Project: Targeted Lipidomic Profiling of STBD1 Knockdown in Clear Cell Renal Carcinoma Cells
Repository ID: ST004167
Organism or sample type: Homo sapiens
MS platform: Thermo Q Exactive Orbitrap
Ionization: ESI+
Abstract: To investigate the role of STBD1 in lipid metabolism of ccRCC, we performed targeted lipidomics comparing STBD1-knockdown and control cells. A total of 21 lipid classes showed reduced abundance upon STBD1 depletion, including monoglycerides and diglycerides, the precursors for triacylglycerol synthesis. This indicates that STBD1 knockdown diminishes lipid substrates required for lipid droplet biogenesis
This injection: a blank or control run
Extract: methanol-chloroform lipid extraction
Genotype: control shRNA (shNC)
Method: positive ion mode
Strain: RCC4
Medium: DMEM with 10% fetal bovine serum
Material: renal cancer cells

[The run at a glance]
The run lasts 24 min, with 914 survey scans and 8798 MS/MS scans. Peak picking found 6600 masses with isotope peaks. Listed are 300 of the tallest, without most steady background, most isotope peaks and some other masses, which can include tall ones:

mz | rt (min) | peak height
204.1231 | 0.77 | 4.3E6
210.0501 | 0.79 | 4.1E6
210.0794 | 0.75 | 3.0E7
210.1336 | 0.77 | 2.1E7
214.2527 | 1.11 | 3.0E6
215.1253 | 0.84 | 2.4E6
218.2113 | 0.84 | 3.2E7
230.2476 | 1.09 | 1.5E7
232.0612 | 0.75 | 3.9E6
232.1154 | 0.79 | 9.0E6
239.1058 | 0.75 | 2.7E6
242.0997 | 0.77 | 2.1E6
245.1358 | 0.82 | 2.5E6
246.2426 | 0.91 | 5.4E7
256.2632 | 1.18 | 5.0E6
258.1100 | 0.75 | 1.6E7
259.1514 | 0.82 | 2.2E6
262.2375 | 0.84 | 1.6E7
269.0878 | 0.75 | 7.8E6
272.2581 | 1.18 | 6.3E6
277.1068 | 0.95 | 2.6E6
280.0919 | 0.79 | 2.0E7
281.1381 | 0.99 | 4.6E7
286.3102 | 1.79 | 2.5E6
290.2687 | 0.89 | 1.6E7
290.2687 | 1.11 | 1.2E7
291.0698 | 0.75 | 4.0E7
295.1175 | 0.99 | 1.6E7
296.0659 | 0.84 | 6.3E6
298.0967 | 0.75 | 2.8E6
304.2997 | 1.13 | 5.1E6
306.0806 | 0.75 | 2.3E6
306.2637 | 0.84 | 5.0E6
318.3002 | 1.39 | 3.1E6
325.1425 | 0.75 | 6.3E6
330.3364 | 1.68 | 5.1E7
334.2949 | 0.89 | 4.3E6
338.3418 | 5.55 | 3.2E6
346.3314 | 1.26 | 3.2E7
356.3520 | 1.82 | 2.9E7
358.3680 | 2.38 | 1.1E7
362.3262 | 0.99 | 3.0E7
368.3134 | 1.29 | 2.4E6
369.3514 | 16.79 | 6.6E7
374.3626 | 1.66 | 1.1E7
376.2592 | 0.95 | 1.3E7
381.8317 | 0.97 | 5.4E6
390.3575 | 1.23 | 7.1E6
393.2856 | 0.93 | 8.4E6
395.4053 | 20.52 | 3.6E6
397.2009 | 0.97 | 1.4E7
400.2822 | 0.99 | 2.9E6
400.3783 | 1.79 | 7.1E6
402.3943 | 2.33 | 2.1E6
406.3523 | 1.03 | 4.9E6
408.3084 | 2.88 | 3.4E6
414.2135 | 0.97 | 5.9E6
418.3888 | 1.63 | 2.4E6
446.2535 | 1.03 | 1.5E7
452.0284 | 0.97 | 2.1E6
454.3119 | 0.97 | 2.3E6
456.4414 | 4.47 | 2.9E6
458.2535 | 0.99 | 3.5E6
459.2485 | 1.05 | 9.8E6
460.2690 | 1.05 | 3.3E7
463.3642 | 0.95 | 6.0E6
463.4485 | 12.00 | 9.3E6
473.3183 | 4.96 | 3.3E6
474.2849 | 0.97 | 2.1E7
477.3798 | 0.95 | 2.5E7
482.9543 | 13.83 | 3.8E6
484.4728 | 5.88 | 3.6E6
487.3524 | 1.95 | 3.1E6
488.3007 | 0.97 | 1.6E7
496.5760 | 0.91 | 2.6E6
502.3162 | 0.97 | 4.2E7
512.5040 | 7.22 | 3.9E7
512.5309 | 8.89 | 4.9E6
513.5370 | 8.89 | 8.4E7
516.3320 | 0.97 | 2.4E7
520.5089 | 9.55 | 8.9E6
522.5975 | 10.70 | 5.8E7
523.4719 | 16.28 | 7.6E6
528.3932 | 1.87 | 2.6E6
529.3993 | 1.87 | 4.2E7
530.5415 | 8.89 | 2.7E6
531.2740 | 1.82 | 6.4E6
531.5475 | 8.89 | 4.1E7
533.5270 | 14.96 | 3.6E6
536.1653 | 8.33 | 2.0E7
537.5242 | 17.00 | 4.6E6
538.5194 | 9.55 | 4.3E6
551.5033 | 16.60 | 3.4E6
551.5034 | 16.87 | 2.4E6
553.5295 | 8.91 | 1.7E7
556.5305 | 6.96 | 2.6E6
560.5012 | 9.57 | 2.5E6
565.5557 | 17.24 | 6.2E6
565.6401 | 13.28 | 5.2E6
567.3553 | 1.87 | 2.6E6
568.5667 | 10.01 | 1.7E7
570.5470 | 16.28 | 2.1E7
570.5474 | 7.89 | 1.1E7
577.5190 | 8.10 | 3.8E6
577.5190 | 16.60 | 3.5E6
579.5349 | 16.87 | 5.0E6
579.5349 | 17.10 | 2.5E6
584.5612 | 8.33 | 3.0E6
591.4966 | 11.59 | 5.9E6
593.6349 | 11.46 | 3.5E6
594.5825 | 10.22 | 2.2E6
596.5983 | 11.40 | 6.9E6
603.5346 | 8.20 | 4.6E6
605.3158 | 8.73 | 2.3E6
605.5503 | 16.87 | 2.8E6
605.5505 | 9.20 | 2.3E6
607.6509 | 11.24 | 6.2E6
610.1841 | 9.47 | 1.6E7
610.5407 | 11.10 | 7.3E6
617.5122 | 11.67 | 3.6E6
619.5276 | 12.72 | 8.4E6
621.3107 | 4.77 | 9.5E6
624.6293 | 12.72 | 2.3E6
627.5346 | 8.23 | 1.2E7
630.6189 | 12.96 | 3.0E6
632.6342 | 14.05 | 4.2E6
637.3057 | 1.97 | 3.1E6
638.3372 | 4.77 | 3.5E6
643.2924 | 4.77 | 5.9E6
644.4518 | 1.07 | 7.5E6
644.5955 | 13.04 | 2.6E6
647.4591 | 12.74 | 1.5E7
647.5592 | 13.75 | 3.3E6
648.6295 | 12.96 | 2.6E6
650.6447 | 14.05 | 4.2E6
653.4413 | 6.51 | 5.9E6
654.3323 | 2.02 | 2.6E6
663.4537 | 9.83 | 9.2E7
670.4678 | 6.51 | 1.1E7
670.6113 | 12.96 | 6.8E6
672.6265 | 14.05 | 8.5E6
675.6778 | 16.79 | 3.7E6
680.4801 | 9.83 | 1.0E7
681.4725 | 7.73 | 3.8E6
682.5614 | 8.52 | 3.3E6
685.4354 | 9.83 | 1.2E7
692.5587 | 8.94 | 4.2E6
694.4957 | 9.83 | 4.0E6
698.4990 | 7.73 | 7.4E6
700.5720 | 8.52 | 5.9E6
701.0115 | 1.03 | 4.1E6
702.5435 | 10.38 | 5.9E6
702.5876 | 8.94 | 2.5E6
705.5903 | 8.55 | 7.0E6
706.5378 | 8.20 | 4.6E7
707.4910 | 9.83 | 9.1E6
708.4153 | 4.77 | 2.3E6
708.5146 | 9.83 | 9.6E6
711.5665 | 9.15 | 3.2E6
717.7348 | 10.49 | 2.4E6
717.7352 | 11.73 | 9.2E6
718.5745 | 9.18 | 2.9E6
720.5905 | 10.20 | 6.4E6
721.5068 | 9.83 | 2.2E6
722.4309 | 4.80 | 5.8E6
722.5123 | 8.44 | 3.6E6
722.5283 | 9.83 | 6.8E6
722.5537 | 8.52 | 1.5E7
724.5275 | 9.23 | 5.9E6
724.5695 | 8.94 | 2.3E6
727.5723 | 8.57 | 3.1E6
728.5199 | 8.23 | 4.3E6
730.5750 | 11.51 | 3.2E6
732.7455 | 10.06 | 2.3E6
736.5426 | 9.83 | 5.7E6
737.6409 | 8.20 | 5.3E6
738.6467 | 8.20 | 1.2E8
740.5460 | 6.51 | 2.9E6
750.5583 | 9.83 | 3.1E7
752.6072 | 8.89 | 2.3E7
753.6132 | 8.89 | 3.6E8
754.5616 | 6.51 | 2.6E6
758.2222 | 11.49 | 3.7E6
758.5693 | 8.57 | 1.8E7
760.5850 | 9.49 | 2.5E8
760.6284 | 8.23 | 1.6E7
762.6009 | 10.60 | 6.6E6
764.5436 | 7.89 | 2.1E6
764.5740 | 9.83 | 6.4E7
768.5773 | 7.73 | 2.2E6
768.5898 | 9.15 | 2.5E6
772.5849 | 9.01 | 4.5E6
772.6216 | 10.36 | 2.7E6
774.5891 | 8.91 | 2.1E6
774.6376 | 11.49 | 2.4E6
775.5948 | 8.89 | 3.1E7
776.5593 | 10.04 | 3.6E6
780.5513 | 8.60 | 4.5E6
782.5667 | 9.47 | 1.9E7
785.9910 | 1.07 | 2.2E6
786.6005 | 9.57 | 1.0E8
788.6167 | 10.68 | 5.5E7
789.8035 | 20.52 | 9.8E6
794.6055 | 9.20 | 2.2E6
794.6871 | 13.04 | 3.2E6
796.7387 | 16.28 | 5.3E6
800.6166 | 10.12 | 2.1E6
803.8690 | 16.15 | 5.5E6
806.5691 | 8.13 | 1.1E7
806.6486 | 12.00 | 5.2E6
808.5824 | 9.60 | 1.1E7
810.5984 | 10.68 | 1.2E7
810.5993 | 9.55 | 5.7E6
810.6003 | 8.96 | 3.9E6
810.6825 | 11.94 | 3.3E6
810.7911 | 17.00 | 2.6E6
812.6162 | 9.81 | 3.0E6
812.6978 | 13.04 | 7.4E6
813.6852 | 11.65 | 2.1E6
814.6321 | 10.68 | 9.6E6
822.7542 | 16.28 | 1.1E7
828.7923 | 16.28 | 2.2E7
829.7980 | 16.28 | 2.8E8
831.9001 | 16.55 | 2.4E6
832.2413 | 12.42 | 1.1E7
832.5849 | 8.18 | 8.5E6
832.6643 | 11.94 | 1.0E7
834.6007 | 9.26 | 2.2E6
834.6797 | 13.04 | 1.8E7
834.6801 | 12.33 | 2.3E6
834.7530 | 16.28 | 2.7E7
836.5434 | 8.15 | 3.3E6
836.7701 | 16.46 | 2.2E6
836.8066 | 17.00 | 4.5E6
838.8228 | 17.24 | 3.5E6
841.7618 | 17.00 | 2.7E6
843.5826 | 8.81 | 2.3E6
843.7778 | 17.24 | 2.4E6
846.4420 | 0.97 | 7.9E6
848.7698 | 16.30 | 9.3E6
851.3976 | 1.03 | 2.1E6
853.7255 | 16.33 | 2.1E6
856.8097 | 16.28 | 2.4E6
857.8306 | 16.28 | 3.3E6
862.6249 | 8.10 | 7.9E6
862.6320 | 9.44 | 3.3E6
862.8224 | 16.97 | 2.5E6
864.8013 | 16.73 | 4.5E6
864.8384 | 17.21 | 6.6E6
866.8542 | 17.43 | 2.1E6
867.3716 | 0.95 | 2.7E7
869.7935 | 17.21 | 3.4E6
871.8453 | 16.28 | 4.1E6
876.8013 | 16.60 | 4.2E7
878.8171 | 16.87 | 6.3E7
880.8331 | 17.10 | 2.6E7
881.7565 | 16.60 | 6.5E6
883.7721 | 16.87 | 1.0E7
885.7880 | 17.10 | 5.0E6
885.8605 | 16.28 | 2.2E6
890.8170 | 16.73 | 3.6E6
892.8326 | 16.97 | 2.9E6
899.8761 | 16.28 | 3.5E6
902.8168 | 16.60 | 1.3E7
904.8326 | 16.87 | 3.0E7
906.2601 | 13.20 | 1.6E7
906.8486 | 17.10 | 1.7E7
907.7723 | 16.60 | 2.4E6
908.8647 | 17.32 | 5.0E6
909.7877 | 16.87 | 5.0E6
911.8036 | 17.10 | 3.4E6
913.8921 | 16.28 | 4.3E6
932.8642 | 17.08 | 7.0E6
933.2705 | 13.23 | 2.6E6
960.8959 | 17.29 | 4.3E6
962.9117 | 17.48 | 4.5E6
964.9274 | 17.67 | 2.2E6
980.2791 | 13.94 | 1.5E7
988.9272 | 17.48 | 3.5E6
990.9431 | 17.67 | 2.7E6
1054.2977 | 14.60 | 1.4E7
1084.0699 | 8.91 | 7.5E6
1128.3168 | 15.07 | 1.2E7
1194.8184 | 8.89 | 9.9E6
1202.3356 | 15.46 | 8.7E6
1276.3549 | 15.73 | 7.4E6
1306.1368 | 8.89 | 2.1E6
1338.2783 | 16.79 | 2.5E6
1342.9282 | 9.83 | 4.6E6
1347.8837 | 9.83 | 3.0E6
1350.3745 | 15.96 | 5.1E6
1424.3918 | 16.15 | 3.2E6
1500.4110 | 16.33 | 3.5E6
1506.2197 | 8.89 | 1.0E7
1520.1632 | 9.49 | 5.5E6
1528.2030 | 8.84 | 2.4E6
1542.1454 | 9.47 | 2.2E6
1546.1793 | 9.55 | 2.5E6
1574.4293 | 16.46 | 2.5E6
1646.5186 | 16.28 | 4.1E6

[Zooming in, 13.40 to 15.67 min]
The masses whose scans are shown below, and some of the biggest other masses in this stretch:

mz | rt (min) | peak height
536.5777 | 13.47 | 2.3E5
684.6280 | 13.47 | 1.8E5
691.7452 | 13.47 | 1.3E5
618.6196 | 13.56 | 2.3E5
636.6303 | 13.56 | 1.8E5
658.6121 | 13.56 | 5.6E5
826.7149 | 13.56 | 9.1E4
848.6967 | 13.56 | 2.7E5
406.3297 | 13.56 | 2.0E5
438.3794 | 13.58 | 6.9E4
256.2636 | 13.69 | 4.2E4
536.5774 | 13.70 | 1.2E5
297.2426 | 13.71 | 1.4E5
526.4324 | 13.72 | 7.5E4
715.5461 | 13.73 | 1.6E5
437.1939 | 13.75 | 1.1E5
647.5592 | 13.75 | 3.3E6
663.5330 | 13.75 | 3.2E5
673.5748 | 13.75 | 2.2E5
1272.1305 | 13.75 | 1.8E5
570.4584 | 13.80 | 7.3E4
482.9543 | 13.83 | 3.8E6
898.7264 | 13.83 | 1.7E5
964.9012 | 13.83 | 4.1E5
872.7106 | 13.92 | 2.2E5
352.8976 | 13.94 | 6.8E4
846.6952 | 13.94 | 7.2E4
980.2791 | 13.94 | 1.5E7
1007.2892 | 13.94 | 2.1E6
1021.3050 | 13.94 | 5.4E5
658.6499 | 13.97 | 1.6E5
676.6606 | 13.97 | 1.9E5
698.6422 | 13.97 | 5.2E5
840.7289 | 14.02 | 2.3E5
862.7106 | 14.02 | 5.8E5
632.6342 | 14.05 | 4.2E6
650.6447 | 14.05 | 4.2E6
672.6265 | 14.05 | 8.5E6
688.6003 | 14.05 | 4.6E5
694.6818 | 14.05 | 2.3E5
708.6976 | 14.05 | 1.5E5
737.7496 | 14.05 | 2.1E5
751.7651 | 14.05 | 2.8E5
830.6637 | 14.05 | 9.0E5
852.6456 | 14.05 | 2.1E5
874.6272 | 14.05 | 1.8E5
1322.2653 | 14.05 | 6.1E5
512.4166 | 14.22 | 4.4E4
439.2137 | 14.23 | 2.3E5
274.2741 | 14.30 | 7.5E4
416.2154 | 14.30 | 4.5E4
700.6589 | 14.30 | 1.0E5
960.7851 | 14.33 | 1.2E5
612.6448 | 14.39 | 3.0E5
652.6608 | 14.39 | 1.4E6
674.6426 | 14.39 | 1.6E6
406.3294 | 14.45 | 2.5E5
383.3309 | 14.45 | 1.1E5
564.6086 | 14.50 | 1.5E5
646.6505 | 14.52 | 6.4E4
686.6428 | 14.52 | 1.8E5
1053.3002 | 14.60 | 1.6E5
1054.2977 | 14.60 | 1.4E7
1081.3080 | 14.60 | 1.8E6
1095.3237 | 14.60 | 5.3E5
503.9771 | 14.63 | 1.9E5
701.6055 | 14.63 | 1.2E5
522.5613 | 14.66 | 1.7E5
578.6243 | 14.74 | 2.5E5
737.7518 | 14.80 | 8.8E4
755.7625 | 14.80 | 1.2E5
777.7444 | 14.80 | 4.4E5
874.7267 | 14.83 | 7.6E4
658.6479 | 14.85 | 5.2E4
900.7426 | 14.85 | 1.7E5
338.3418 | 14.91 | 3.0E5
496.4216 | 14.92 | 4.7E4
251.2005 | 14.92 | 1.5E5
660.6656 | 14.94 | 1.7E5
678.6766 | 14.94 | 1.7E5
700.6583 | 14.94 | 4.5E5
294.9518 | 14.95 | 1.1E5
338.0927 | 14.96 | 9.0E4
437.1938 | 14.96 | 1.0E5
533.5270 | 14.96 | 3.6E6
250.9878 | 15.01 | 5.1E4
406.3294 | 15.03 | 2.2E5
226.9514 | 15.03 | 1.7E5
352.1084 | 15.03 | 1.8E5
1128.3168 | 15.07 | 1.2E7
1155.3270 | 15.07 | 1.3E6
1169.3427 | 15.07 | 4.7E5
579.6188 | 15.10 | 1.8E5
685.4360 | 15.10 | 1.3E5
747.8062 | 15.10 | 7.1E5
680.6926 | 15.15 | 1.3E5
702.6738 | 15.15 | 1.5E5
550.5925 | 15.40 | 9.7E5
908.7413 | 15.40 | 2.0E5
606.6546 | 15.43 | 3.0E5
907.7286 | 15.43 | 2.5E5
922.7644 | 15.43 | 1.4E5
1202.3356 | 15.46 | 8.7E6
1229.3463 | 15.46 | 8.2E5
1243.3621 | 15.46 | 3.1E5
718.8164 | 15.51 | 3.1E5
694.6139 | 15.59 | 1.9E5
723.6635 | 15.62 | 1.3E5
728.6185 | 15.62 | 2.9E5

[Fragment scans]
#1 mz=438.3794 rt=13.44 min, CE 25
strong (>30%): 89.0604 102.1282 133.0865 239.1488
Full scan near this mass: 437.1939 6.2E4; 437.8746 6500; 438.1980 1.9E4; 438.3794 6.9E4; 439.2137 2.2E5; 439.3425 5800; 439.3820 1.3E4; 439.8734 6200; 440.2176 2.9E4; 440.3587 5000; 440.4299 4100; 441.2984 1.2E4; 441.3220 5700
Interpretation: Best ion formula, uncertain: C23H52NO6+. Estimated probability 0.86. Likely class: Organooxygen compounds.

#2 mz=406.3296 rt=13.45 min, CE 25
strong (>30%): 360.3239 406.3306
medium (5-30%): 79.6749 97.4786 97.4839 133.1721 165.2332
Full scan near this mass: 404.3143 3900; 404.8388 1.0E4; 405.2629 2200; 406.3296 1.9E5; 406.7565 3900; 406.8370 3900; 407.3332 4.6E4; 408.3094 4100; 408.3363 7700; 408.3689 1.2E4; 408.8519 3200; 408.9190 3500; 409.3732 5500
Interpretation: Best ion formula, uncertain: C23H45NNaO3+. This scan alone may not settle the call.

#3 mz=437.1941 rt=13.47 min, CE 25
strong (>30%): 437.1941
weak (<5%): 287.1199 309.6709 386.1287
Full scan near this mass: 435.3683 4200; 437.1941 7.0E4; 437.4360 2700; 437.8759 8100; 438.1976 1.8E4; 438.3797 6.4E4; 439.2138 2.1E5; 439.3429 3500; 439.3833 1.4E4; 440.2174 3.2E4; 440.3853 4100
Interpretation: Best ion formula, uncertain: C24H30NaO6+. This ion alone may not settle the call.

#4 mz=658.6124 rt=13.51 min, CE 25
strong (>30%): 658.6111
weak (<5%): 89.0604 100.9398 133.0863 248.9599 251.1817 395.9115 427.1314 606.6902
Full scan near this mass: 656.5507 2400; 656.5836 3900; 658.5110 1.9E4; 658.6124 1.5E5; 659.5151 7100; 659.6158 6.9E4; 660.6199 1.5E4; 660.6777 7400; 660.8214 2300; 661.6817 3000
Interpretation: [M+Na]+ of Cer 41:1;O2, C41H81NO3. This ion alone may not settle the call. Estimated probability 0.91.

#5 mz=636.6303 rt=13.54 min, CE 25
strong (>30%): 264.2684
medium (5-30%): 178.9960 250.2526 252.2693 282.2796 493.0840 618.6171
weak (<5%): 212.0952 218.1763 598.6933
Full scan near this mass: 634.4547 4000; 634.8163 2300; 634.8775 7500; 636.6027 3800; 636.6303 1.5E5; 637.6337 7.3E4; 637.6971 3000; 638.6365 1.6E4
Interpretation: Comes out with scan 4, and together they fit one molecule, C41H81NO3, as [M+Na]+ there and [M+H]+ here. Lipid: Cer 18:1;O2/23:0 (C41H81NO3, [M+H]+).
Fragment ions:
218.1763 = C11H24NO3+
252.2693 = C17H34N+
282.2796 = C18H36NO+

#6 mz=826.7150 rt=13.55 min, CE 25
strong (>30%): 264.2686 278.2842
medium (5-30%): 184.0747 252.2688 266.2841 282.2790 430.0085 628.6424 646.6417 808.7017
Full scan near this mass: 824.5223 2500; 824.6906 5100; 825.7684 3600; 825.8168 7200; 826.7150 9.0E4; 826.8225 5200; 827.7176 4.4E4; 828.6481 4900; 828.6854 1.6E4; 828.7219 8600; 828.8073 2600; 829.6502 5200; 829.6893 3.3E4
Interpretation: HexCer 43:1;O2, C49H95NO8, [M+H]+; hexosylceramide by its class-specific fragments.
Fragment ions:
252.2688 = C17H34N+
628.6424 = C43H82NO+

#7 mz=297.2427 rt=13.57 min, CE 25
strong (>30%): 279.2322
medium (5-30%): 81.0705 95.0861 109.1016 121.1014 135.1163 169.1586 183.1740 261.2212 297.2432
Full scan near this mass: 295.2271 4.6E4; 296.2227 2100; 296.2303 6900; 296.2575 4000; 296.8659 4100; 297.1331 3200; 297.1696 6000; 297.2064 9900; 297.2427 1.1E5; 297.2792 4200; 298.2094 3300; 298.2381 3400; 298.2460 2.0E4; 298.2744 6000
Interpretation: The ion is C18H33O3+. Estimated probability 1.00.
Fragment ions:
81.0705 = C6H9+
95.0861 = C7H11+
109.1016 = C8H13+
121.1014 = C9H13+
169.1586 = C11H21O+
279.2322 = C18H31O2+
297.2432 = C18H33O3+ precursor

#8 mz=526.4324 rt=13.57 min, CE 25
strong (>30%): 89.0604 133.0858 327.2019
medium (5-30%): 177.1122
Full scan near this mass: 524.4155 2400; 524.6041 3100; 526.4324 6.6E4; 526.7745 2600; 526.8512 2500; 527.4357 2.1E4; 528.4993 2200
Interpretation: Likely formula C27H56O8 ([M+NH4]+, ion C27H60NO8+). Estimated probability 0.99. Likely class: Organooxygen compounds.
Fragment ions:
327.2019 = C14H31O8+
Structure candidates for C27H56O8 [M+NH4]+, most likely first:
19% CCCCCCCCCCCCCOCCOCCOCCOCCOCCOCCOCCO
10% CCCCCCCCCCCC(C)OCCOCCOCCOCCOCCOCCOCCO (in silico)
71% none of these

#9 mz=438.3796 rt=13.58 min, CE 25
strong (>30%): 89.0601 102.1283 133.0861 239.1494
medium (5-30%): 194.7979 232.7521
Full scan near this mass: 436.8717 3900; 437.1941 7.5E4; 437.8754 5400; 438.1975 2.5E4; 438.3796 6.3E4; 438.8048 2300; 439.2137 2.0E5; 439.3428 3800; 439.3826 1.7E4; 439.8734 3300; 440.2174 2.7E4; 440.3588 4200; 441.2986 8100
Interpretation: The ion is C23H52NO6+. Estimated probability 0.96. Likely class: Organooxygen compounds.
Fragment ions:
239.1494 = C10H23O6+

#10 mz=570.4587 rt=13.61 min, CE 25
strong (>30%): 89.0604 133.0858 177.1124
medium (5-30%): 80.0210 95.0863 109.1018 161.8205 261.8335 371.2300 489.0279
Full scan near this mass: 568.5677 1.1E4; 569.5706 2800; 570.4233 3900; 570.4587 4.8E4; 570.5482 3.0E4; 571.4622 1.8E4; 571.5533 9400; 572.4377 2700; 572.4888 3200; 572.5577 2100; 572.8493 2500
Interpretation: Likely formula C29H60O9 ([M+NH4]+, ion C29H64NO9+). Estimated probability 0.92.
Fragment ions:
89.0604 = C4H9O2+
95.0863 = C7H11+
109.1018 = C8H13+
133.0858 = C6H13O3+
177.1124 = C8H17O4+
371.2300 = C16H35O9+
Structure candidates for C29H60O9 [M+NH4]+, most likely first:
26% CCCCCCCCCCCC(C)OCCOCCOCCOCCOCCOCCOCCOCCO
14% CCCCCCCCCCCCCOCCOCCOCCOCCOCCOCCOCCOCCO
4% CCCCCCCCCCC(CC)OCCOCCOCCOCCOCCOCCOCCOCCO (in silico)
3% CCCCCCC(CCCCCC)OCCOCCOCCOCCOCCOCCOCCOCCO (in silico)
53% none of these

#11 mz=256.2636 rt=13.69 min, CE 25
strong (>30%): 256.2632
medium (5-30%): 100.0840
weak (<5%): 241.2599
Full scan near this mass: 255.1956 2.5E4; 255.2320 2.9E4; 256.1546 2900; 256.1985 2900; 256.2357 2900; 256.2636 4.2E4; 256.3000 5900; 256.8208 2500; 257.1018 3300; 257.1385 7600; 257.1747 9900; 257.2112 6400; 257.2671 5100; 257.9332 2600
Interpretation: Best ion formula, uncertain: C16H34NO+. This ion alone may not settle the call.

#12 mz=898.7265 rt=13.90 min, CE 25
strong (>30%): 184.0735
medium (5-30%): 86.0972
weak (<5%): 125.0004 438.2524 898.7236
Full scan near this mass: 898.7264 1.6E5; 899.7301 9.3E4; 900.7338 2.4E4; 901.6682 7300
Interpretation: Likely formula C52H100NO8P ([M+H]+, ion C52H101NO8P+). Estimated probability 0.99. Likely class: Glycerophospholipids.
Fragment ions:
86.0972 = C5H12N+
184.0735 = C5H15NO4P+
898.7236 = C52H101NO8P+ precursor

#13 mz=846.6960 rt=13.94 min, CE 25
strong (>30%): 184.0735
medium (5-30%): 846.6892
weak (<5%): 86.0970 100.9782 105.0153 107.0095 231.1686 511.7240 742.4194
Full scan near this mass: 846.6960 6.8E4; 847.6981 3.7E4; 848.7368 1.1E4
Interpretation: Level 3: PC 40:0 | C48H96NO8P | [M+H]+.
Fragment ions:
86.0970 = C5H12N+
184.0735 = C5H15NO4P+
846.6892 = C48H97NO8P+ precursor

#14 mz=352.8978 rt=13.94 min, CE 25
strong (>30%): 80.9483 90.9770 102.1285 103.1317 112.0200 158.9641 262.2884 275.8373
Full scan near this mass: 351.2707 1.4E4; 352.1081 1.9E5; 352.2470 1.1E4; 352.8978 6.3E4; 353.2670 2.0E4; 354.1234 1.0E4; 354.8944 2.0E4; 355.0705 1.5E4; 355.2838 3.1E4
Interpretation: Reads as salt cluster ion (C4O4ClF6Na4+). Estimated probability 0.81.

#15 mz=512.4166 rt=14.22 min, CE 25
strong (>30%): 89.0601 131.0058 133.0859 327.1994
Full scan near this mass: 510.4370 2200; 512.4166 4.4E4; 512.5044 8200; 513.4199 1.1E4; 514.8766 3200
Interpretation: Best ion formula, uncertain: C26H58NO8+. Estimated probability 0.61.
Fragment ions:
89.0601 = C4H9O2+
133.0859 = C6H13O3+
Structure candidates for C26H54O8 [M+NH4]+, most likely first:
35% Dodecylheptaglycol, CCCCCCCCCCCCOCCOCCOCCOCCOCCOCCOCCO
3% CCCCCCOCCOCCOCCOCCOCCOCCOCCOCCCCCC
62% none of these

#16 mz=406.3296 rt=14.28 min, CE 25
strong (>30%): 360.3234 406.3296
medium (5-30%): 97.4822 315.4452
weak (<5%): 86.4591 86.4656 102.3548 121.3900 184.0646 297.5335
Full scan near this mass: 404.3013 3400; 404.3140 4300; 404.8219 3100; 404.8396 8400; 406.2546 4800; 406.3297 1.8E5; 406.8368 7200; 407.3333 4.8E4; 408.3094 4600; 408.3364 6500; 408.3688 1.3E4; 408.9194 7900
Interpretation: Best ion formula, uncertain: C23H45NNaO3+. This scan alone may not settle the call.

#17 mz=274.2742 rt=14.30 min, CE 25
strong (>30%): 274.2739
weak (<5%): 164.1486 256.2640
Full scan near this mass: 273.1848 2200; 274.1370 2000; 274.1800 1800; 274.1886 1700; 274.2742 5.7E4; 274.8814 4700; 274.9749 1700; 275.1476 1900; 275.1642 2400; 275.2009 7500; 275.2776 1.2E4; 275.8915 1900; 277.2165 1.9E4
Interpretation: Best ion formula, uncertain: C16H36NO2+. This scan alone may not settle the call. Estimated probability 0.87.
Fragment ions:
256.2640 = C16H34NO+
274.2739 = C16H36NO2+ precursor

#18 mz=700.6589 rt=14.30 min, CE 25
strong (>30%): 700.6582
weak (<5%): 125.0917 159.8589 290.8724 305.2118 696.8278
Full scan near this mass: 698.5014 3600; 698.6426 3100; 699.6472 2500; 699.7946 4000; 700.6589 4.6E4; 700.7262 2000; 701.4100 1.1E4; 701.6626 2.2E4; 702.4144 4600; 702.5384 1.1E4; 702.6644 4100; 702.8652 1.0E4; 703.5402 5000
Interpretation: The ion is C44H87NNaO3+. This ion alone may not settle the call.

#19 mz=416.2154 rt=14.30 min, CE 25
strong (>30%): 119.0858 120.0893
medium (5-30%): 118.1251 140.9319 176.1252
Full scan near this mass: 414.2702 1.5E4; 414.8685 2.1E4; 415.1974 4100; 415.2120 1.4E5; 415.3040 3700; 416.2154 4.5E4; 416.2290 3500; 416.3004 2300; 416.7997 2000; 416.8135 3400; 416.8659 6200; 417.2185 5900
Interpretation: The ion is C24H31O6+. The selected precursor is its M+1 isotope peak.

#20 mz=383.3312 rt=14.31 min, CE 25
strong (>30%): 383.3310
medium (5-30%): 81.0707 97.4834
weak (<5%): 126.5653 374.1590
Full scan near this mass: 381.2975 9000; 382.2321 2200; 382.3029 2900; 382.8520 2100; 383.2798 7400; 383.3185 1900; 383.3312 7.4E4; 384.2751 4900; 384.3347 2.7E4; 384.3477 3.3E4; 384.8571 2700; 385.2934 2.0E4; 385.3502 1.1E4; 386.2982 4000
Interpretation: The ion is C27H43O+. This scan alone may not settle the call.

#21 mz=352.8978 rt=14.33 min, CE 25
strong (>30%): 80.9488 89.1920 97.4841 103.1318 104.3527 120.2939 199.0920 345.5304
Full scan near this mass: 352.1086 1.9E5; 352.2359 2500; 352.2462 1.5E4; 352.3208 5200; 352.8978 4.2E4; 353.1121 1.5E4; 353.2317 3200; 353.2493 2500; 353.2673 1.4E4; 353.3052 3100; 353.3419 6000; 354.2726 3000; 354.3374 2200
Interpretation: Reads as salt cluster ion (C4O4ClF6Na4+). This scan alone may not settle the call. Estimated probability 0.79. The spectrum may be mixed.

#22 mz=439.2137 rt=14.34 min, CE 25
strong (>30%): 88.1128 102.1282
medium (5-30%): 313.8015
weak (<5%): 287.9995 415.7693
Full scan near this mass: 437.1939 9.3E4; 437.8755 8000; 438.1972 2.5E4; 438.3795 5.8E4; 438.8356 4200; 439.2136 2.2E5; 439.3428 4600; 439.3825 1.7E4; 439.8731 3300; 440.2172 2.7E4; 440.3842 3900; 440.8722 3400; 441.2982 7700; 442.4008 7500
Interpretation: Fragments with one fitting formula: 102.1282 C6H16N+, 88.1128 C5H14N+.

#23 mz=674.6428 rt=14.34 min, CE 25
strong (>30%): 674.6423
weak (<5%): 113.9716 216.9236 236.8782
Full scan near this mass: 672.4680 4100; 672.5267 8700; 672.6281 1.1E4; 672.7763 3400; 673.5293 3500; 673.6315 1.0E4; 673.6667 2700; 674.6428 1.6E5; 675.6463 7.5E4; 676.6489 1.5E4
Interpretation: The ion is C42H85NNaO3+. This ion alone may not settle the call.

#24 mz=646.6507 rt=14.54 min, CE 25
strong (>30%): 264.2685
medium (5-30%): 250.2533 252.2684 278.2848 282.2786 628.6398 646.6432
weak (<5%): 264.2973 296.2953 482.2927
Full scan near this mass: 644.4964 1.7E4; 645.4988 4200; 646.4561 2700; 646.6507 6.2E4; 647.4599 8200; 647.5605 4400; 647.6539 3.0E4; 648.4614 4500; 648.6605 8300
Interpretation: The fragments point to ceramide: Cer 18:1;O2/25:0, C43H85NO3, [M+H-H2O]+. Double-bond positions are not determined.
Fragment ions:
250.2533 = C17H32N+
278.2848 = C19H36N+

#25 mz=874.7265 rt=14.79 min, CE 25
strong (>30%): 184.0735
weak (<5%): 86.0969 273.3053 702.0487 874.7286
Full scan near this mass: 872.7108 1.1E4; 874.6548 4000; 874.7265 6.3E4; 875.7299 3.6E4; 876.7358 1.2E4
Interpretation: Likely formula C50H100NO8P ([M+H]+, ion C50H101NO8P+). Estimated probability 0.89.
Fragment ions:
184.0735 = C5H15NO4P+
874.7286 = C50H101NO8P+ precursor

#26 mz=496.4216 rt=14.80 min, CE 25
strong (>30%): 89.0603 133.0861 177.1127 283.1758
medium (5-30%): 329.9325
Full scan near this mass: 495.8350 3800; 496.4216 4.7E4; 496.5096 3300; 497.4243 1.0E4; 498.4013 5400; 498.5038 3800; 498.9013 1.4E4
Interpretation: Likely formula C26H54O7 ([M+NH4]+, ion C26H58NO7+). Estimated probability 0.91.
Fragment ions:
283.1758 = C12H27O7+

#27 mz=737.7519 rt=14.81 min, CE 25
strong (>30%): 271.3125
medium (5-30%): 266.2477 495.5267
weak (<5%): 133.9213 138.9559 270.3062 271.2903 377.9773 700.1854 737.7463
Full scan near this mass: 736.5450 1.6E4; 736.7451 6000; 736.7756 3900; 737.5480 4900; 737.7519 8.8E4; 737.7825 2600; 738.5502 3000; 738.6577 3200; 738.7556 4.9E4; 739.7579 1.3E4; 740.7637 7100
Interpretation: Tentative formulas, best first: C47H97N2O3+ 0.13.

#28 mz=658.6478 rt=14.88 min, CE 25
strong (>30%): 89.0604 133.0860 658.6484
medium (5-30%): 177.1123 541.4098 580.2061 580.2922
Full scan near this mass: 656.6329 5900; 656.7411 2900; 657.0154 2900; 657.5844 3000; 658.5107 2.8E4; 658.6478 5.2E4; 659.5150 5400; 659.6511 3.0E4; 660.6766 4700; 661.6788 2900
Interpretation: Likely formula C42H85NO2 ([M+Na]+, ion C42H85NNaO2+). This ion alone may not settle the call. Estimated probability 0.93.

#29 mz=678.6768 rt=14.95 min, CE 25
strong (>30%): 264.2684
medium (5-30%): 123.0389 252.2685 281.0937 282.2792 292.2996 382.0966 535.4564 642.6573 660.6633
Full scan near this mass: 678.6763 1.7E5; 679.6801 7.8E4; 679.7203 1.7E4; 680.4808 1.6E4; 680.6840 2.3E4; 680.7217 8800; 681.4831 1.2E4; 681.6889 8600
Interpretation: ceramide; Cer 18:1;O2/26:0; C44H87NO3; [M+H]+.
Fragment ions:
642.6573 = C44H84NO+

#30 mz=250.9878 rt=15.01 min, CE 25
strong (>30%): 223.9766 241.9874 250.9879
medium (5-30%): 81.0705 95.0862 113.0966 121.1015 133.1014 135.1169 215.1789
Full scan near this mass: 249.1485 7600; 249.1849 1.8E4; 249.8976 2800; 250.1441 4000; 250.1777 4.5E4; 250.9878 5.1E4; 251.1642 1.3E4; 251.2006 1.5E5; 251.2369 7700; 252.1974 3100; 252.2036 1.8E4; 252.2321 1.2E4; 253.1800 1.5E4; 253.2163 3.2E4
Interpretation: No confident match or formula. The spectrum may be mixed.

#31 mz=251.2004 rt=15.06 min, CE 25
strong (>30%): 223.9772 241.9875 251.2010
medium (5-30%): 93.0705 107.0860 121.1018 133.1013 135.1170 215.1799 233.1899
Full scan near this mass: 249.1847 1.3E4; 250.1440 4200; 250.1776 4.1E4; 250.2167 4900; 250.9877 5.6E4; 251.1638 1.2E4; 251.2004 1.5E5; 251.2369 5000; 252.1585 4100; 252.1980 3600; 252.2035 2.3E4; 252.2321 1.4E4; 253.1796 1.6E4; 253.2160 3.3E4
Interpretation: The ion is C16H27O2+.

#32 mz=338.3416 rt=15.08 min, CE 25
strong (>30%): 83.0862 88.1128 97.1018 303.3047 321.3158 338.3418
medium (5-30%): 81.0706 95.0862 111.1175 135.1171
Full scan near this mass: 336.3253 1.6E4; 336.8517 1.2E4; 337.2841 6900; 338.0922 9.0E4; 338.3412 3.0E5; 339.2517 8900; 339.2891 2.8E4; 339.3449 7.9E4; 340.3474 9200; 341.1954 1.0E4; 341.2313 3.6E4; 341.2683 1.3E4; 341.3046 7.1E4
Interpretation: Likely formula C22H43NO ([M+H]+, ion C22H44NO+). Estimated probability 0.93.
Fragment ions:
81.0706 = C6H9+
83.0862 = C6H11+
88.1128 = C5H14N+
95.0862 = C7H11+
97.1018 = C7H13+
111.1175 = C8H15+
135.1171 = C10H15+
321.3158 = C22H41O+
338.3418 = C22H44NO+ precursor

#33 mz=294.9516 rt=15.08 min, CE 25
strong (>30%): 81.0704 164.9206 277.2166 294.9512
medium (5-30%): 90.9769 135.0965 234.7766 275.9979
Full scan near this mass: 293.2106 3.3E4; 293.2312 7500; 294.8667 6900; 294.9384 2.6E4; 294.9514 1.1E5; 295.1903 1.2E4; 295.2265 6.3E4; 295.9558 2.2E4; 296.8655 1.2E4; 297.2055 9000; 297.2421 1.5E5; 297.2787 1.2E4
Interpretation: Reads as inorganic or metal-containing ion. This scan alone may not settle the call. Estimated probability 0.78.

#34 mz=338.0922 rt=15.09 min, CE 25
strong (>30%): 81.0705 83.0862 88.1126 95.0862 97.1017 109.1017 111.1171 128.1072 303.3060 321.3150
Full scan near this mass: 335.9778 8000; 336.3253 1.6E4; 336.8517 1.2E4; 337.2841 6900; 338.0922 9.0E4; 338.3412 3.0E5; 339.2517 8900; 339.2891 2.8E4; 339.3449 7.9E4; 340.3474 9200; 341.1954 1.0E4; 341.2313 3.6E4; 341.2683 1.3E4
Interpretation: Fragments with one fitting formula: 128.1072 C7H14NO+, 111.1171 C8H15+, 109.1017 C8H13+, 97.1017 C7H13+, 95.0862 C7H11+, 88.1126 C5H14N+, 83.0862 C6H11+, 81.0705 C6H9+. The spectrum may be mixed.

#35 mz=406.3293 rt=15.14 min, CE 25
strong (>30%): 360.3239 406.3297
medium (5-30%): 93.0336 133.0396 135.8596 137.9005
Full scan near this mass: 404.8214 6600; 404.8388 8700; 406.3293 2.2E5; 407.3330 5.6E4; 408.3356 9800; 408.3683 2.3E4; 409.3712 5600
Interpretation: The ion is C23H45NNaO3+.

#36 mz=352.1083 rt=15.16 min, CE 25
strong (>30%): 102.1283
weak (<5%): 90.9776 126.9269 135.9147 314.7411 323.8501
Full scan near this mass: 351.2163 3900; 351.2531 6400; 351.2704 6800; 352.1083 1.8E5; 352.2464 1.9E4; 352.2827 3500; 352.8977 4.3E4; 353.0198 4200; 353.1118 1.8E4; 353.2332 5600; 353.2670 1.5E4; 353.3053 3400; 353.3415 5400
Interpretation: Tentative formulas, best first: C9H22NO13+ 0.47. Fragments with one fitting formula: 102.1283 C6H16N+.

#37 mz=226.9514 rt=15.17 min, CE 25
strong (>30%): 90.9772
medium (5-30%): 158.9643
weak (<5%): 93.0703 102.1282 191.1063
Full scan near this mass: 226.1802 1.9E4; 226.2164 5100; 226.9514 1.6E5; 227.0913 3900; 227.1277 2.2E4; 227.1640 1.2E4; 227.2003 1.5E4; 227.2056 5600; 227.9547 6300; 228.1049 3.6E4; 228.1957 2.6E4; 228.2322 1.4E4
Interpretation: Reads as salt cluster ion. Estimated probability 0.97.

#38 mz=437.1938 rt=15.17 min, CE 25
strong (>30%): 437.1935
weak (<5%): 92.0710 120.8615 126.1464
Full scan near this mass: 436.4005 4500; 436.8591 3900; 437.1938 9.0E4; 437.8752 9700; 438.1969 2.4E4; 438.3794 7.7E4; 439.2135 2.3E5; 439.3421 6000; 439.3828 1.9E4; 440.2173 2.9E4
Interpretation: Best ion formula, uncertain: C24H30NaO6+. This ion alone may not settle the call.

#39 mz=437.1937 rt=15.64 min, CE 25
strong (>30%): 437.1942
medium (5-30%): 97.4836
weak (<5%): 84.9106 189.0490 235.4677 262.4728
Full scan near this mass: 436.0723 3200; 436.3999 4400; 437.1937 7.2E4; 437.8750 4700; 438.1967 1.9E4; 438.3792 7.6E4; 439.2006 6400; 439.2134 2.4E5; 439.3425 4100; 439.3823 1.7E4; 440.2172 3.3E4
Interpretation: Best ion formula, uncertain: C24H30NaO6+. This ion alone may not settle the call.

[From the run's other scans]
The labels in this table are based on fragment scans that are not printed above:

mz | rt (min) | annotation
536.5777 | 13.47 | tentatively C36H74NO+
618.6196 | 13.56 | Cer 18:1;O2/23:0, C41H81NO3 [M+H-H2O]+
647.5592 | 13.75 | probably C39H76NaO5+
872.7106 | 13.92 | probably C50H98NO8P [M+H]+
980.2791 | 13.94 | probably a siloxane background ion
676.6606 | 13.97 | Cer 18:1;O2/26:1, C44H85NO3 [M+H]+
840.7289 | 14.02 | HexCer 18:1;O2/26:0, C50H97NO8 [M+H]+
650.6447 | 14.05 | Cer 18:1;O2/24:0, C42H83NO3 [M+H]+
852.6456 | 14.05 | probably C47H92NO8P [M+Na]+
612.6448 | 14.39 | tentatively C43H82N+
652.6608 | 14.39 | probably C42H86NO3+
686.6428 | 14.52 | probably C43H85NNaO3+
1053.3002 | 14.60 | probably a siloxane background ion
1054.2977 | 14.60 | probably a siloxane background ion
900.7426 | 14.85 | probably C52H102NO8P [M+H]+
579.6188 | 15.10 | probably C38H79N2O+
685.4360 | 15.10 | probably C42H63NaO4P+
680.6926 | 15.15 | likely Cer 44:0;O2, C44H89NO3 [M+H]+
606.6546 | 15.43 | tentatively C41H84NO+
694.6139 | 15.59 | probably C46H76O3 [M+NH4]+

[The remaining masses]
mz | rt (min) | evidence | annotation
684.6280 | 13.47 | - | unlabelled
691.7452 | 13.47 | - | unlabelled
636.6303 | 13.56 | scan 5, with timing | probably [M+H]+ of the molecule that gives 658.6121 (likely Cer 41:1;O2)
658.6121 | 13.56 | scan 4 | likely Cer 41:1;O2, C41H81NO3 [M+Na]+
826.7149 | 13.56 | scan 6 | HexCer 43:1;O2, C49H95NO8 [M+H]+
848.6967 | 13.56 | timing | probably [M+Na]+ of the molecule that gives 826.7149 (HexCer 43:1;O2)
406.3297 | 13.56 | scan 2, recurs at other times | tentatively C23H45NNaO3+ (perhaps background, or a peak's tail)
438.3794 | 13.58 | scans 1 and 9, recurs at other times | tentatively C23H52NO6+ (perhaps background, or a peak's tail)
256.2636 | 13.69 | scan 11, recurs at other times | tentatively C16H34NO+ (perhaps background, or a peak's tail)
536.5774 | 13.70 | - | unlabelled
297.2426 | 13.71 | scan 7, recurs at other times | C18H33O3+ (perhaps background, or a peak's tail)
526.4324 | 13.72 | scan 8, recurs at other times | probably C27H56O8 [M+NH4]+ (perhaps background, or a peak's tail)
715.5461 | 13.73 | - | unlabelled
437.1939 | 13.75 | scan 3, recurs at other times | tentatively C24H30NaO6+ (perhaps background, or a peak's tail)
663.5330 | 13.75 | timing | probably [M+K]+ of the molecule that gives 647.5592 (C39H76O5)
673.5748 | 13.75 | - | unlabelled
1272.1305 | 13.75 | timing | probably [2M+Na]+ of the molecule that gives 647.5592 (C39H76O5)
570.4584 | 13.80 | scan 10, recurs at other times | probably C29H60O9 [M+NH4]+ (perhaps background, or a peak's tail)
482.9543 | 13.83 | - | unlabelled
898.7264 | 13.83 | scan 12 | probably C52H100NO8P [M+H]+
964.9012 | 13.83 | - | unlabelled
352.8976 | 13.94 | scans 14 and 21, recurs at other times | probably a salt cluster ion (perhaps background, or a peak's tail)
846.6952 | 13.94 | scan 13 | PC 40:0, C48H96NO8P [M+H]+
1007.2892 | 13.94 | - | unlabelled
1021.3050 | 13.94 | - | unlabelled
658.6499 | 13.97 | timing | probably [M+H-H2O]+ of the molecule that gives 676.6606 (Cer 18:1;O2/26:1)
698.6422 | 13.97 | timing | probably [M+Na]+ of the molecule that gives 676.6606 (Cer 18:1;O2/26:1)
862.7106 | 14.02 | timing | probably [M+Na]+ of the molecule that gives 840.7289 (HexCer 18:1;O2/26:0)
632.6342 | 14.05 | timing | probably [M+H-H2O]+ of the molecule that gives 650.6447 (Cer 18:1;O2/24:0)
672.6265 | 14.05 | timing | probably [M+Na]+ of the molecule that gives 650.6447 (Cer 18:1;O2/24:0)
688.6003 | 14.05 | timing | probably [M+K]+ of the molecule that gives 650.6447 (Cer 18:1;O2/24:0)
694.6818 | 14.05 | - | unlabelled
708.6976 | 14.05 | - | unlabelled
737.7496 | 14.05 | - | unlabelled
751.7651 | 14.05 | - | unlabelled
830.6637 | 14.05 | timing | probably [M+H]+ of the molecule that gives 852.6456 (C47H92NO8P)
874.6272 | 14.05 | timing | probably [M+2Na-H]+ of the molecule that gives 852.6456 (C47H92NO8P)
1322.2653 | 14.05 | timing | probably [2M+Na]+ of the molecule that gives 650.6447 (Cer 18:1;O2/24:0)
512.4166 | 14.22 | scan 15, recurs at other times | tentatively C26H58NO8+ (perhaps background, or a peak's tail)
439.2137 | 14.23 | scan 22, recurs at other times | unlabelled (perhaps background, or a peak's tail)
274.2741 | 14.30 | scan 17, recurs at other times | tentatively C16H36NO2+ (perhaps background, or a peak's tail)
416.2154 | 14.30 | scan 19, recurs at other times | perhaps an isotope peak of C24H31O6+ (perhaps background, or a peak's tail)
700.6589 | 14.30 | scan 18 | probably C44H87NNaO3+
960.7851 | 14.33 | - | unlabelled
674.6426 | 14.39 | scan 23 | probably C42H85NNaO3+
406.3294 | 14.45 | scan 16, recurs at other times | tentatively C23H45NNaO3+ (perhaps background, or a peak's tail)
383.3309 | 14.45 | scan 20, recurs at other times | probably C27H43O+ (perhaps background, or a peak's tail)
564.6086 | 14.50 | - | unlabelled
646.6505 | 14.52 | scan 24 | Cer 18:1;O2/25:0, C43H85NO3 [M+H-H2O]+
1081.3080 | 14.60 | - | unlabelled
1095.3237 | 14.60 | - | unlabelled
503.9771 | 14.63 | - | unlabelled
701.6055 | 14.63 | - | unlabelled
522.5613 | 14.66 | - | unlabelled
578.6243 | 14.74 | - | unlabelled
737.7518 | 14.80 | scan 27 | unlabelled
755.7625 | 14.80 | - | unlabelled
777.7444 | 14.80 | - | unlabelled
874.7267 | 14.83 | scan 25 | probably C50H100NO8P [M+H]+
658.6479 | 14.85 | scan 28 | probably C42H85NO2 [M+Na]+
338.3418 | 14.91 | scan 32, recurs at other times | probably C22H43NO [M+H]+ (perhaps background, or a peak's tail)
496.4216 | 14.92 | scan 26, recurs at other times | probably C26H54O7 [M+NH4]+ (perhaps background, or a peak's tail)
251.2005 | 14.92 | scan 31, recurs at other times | probably C16H27O2+ (perhaps background, or a peak's tail)
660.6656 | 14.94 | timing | probably [M+H-H2O]+ of the molecule that gives 678.6766 (Cer 18:1;O2/26:0)
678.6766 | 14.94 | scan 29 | Cer 18:1;O2/26:0, C44H87NO3 [M+H]+
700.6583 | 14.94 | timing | probably [M+Na]+ of the molecule that gives 678.6766 (Cer 18:1;O2/26:0)
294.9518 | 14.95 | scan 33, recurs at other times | probably an inorganic or metal-containing ion (perhaps background, or a peak's tail)
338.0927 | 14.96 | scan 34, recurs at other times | unlabelled (perhaps background, or a peak's tail)
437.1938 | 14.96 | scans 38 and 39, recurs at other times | tentatively C24H30NaO6+ (perhaps background, or a peak's tail)
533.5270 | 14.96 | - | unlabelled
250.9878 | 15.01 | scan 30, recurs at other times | unlabelled (perhaps background, or a peak's tail)
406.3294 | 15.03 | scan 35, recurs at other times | probably C23H45NNaO3+ (perhaps background, or a peak's tail)
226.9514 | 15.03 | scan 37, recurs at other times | probably a salt cluster ion (perhaps background, or a peak's tail)
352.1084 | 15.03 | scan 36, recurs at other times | unlabelled (perhaps background, or a peak's tail)
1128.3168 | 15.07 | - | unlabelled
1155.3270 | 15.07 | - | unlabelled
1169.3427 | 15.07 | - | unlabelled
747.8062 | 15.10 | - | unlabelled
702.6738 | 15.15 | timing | probably [M+Na]+ of the molecule that gives 680.6926 (likely Cer 44:0;O2)
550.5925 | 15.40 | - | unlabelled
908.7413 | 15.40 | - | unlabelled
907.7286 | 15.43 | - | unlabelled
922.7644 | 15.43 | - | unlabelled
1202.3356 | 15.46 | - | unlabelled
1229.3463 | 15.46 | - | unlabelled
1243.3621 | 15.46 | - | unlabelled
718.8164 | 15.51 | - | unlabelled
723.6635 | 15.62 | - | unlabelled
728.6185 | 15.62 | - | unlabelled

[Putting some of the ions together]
- At 13.56 min, 2 masses probably come from one molecule, likely Cer 41:1;O2 (C41H81NO3): 658.6121 [M+Na]+ and 636.6303 [M+H]+.
- At 13.56 min, 2 masses probably come from one molecule, HexCer 43:1;O2 (C49H95NO8): 826.7149 [M+H]+ and 848.6967 [M+Na]+.
- At 13.75 min, 3 masses probably come from one molecule, C39H76O5: 647.5592 [M+Na]+, 663.5330 [M+K]+ and 1272.1305 [2M+Na]+.
- At 13.97 min, 3 masses probably come from one molecule, Cer 18:1;O2/26:1 (C44H85NO3): 676.6606 [M+H]+, 698.6422 [M+Na]+ and 658.6499 [M+H-H2O]+.
- At 14.02 min, 2 masses probably come from one molecule, HexCer 18:1;O2/26:0 (C50H97NO8): 840.7289 [M+H]+ and 862.7106 [M+Na]+.
- At 14.05 min, 5 masses probably come from one molecule, Cer 18:1;O2/24:0 (C42H83NO3): 650.6447 [M+H]+, 672.6265 [M+Na]+, 688.6003 [M+K]+, 632.6342 [M+H-H2O]+ and 1322.2653 [2M+Na]+.
- At 14.05 min, 3 masses probably come from one molecule, C47H92NO8P: 852.6456 [M+Na]+, 830.6637 [M+H]+ and 874.6272 [M+2Na-H]+.
- At 14.94 min, 3 masses probably come from one molecule, Cer 18:1;O2/26:0 (C44H87NO3): 678.6766 [M+H]+, 700.6583 [M+Na]+ and 660.6656 [M+H-H2O]+.
- At 15.15 min, 2 masses probably come from one molecule, likely Cer 44:0;O2 (C44H89NO3): 680.6926 [M+H]+ and 702.6738 [M+Na]+.